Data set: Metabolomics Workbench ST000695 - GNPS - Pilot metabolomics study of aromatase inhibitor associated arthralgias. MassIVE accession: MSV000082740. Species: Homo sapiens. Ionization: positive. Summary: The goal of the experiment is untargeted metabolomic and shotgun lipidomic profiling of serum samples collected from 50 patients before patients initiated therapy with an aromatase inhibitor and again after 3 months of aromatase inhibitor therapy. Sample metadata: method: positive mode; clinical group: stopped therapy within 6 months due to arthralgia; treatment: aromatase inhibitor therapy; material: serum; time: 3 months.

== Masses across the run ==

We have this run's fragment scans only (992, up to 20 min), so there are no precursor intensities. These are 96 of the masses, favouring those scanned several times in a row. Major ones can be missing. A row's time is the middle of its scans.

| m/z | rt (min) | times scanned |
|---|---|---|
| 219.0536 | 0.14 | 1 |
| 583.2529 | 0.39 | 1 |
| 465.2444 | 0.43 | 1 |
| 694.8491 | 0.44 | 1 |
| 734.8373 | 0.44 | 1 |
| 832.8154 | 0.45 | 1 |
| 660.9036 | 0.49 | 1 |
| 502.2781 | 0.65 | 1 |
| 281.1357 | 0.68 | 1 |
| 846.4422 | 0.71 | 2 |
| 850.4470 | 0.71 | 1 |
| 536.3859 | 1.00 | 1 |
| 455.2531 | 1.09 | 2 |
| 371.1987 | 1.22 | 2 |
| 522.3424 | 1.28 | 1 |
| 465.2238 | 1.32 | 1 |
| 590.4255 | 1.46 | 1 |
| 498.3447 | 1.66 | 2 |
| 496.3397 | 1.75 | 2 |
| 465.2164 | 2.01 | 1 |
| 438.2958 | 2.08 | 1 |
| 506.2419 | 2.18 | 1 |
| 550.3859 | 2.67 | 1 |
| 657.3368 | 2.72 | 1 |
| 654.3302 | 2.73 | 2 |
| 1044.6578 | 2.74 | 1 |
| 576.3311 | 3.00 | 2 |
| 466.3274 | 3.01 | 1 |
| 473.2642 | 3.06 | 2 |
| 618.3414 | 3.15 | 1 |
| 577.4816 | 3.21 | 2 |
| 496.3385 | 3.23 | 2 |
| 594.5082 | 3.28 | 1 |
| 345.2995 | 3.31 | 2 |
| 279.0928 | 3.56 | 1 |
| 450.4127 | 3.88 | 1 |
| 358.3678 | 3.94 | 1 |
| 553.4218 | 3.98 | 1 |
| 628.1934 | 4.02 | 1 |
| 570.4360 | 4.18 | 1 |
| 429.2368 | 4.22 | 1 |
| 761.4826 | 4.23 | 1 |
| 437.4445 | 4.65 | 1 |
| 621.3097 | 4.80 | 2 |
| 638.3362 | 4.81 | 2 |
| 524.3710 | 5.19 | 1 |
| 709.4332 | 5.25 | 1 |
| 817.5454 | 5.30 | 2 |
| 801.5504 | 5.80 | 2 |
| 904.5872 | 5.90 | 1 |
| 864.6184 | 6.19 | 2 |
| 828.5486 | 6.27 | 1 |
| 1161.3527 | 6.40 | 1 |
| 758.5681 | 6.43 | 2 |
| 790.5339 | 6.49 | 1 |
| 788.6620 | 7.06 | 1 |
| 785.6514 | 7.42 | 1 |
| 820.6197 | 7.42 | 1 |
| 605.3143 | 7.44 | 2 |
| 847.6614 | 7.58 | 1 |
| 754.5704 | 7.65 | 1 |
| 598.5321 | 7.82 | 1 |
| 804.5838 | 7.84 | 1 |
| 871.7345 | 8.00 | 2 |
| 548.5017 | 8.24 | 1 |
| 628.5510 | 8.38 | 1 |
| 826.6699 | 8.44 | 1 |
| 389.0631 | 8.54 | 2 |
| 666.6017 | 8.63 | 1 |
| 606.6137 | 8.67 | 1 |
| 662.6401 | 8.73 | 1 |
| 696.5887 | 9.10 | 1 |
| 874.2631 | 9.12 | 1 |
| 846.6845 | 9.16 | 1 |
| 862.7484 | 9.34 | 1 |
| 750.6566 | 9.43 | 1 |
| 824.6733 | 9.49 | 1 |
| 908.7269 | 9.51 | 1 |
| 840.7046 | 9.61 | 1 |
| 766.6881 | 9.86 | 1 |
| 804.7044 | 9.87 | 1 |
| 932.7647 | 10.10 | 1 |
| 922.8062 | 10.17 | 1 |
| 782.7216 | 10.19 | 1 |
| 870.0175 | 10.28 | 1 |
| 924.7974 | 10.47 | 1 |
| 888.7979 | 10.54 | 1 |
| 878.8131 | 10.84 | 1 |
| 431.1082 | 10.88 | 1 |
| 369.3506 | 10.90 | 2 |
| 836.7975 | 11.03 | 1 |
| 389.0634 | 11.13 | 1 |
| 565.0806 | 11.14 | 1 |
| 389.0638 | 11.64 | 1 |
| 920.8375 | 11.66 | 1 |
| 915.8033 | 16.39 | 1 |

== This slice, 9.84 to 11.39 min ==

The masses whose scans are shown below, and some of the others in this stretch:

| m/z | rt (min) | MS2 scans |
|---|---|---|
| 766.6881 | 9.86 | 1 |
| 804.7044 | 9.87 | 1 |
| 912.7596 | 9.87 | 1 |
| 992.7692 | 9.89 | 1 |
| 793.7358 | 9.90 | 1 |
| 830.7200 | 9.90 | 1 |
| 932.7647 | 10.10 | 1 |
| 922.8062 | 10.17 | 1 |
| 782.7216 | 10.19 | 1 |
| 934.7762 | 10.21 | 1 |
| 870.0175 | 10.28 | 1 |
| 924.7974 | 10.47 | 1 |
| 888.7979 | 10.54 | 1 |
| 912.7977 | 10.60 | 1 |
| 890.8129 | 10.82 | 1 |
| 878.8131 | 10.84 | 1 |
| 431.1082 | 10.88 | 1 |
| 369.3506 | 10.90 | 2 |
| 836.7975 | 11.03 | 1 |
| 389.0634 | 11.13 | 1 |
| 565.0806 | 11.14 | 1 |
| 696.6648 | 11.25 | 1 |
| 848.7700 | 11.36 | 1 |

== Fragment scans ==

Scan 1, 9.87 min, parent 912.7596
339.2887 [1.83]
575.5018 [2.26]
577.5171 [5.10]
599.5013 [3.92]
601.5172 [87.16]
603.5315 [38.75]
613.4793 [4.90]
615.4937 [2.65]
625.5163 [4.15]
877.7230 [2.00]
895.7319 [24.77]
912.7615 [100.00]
Tentative composition C57H102NO7+.
Annotated peaks:
577.5171: C37H69O4+
599.5013: C39H67O4+
601.5172: C39H69O4+
603.5315: C39H71O4+
613.4793: C39H65O5+
625.5163: C41H69O4+
895.7319: C57H99O7+ (loss of NH3)
912.7615: C57H102NO7+ (precursor)

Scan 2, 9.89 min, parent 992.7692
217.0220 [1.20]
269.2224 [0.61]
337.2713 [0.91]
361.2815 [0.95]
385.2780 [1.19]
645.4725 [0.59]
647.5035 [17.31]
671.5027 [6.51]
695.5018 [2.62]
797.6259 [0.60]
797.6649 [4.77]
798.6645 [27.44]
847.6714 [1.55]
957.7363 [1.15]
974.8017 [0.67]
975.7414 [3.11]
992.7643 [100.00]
Tentative composition C65H102NO6+.
Annotated peaks:
647.5035: C43H67O4+
671.5027: C45H67O4+
695.5018: C47H67O4+
798.6645: C50H88NO6+
847.6714: C62H87O+
957.7363: C65H97O5+ (loss of H2O + NH3)
975.7414: C65H99O6+ (loss of NH3)
992.7643: C65H102NO6+ (precursor)

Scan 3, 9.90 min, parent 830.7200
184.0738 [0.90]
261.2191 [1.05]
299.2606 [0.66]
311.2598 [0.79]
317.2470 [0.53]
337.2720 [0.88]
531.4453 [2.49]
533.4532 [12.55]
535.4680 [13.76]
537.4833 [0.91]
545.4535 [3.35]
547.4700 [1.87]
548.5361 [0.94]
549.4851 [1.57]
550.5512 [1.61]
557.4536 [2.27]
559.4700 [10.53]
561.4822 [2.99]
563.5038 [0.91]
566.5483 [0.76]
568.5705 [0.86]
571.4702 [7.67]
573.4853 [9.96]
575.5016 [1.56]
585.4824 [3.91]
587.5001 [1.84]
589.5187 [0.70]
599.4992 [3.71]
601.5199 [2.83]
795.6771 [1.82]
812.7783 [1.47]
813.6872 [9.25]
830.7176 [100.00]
The ion is C52H96NO6+.
Annotated peaks:
261.2191: C18H29O+
311.2598: C19H35O3+
337.2720: C21H37O3+
533.4532: C34H61O4+
535.4680: C34H63O4+
537.4833: C34H65O4+
545.4535: C35H61O4+
547.4700: C35H63O4+
548.5361: C36H70NO2+
549.4851: C35H65O4+
550.5512: C36H72NO2+
557.4536: C36H61O4+
559.4700: C36H63O4+
563.5038: C36H67O4+
566.5483: C36H72NO3+
568.5705: C36H74NO3+
571.4702: C37H63O4+
573.4853: C37H65O4+
575.5016: C37H67O4+
587.5001: C38H67O4+
589.5187: C38H69O4+
599.4992: C39H67O4+
601.5199: C39H69O4+
830.7176: C52H96NO6+ (precursor)

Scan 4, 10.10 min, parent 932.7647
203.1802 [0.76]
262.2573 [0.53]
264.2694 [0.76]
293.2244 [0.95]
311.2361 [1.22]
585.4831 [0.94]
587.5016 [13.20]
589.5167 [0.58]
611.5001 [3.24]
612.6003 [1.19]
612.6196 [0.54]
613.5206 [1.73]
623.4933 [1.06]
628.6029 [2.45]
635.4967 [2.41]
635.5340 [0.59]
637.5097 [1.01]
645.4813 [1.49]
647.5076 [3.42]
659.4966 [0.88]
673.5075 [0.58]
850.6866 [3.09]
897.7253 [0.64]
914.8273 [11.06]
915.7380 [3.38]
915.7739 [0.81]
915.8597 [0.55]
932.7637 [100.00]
The ion is C60H102NO6+.
Annotated peaks:
203.1802: C15H23+
264.2694: C18H34N+
293.2244: C22H29+
311.2361: C22H31O+
585.4831: C38H65O4+
587.5016: C38H67O4+
589.5167: C38H69O4+
611.5001: C40H67O4+
613.5206: C40H69O4+
628.6029: C42H78NO2+
647.5076: C43H67O4+
850.6866: C54H92NO6+ (loss of C6H10)
915.7380: C60H99O6+ (loss of NH3)
932.7637: C60H102NO6+ (precursor)

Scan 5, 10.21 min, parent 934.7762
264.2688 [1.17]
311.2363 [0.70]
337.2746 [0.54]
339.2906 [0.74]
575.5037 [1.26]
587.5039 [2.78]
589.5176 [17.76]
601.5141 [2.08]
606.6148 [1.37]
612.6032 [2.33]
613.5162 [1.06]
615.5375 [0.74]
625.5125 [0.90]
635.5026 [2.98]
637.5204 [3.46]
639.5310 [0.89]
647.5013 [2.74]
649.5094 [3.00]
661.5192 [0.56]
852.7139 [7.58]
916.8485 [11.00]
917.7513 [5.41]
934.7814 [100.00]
The ion is C60H104NO6+.
Annotated peaks:
264.2688: C18H34N+
339.2906: C21H39O3+
575.5037: C37H67O4+
587.5039: C38H67O4+
589.5176: C38H69O4+
601.5141: C39H69O4+
606.6148: C40H80NO2+
613.5162: C40H69O4+
635.5026: C42H67O4+
637.5204: C42H69O4+
639.5310: C42H71O4+
647.5013: C43H67O4+
852.7139: C54H94NO6+ (loss of C6H10)
934.7814: C60H104NO6+ (precursor)

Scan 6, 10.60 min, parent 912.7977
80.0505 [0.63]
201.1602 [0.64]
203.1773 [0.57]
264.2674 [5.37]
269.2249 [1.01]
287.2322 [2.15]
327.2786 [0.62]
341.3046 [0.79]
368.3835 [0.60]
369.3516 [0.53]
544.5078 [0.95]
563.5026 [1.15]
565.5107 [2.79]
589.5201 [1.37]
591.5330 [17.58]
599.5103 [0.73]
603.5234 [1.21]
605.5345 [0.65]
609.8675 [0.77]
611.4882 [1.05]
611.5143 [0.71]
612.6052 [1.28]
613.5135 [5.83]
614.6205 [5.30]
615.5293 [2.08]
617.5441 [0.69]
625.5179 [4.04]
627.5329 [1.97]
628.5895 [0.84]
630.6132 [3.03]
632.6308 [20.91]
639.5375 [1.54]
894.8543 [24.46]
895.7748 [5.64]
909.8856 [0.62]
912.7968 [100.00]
The ion is C58H106NO6+.
Annotated peaks:
264.2674: C18H34N+
269.2249: C20H29+
563.5026: C36H67O4+
589.5201: C38H69O4+
591.5330: C38H71O4+
612.6052: C42H78NO+
614.6205: C42H80NO+
625.5179: C41H69O4+
627.5329: C41H71O4+
630.6132: C42H80NO2+
632.6308: C42H82NO2+
639.5375: C42H71O4+
895.7748: C58H103O6+ (loss of NH3)
912.7968: C58H106NO6+ (precursor)

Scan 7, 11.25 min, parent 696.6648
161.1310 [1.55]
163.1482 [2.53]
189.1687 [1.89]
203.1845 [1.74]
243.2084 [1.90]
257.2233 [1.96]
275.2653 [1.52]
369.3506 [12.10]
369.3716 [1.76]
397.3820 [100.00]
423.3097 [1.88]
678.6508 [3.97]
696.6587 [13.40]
The ion is C47H86NO2+. Class: Steroids and steroid derivatives.
Annotated peaks:
369.3506: C27H45+
397.3820: C29H49+
696.6587: C47H86NO2+ (precursor)

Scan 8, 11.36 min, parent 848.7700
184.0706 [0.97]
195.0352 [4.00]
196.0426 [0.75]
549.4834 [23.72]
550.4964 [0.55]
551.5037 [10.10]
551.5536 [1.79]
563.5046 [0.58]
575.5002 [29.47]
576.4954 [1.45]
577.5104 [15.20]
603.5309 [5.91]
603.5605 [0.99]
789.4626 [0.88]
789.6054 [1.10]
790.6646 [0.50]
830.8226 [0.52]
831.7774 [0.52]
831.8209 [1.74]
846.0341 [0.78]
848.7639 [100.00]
The ion is C53H102NO6+.
Annotated peaks:
549.4834: C35H65O4+
551.5037: C35H67O4+
575.5002: C37H67O4+
576.4954: C36H66NO4+
603.5309: C39H71O4+
848.7639: C53H102NO6+ (precursor)

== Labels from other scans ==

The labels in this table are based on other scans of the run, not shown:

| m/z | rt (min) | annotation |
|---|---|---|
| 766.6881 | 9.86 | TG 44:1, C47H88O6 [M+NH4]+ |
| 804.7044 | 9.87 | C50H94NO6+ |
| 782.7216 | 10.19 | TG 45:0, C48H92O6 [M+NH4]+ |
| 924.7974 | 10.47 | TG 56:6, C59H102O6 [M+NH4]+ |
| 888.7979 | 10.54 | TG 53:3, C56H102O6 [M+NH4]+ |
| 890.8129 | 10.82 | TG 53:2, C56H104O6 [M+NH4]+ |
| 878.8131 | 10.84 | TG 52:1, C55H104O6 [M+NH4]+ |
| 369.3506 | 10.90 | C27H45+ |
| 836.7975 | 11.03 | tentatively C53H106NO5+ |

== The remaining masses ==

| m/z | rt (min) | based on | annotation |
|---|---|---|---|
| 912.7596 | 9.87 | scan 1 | tentatively C57H102NO7+ |
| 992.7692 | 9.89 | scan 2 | tentatively C65H102NO6+ |
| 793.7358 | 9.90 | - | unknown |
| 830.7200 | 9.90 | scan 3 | C52H96NO6+ |
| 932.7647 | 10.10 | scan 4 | C60H102NO6+ |
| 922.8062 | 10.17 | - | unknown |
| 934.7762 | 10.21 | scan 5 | C60H104NO6+ |
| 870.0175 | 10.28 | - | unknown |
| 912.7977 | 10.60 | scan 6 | C58H106NO6+ |
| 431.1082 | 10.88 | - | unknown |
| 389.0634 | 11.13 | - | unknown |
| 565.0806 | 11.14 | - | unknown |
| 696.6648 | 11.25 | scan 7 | C47H86NO2+ |
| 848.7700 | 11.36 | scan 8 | C53H102NO6+ |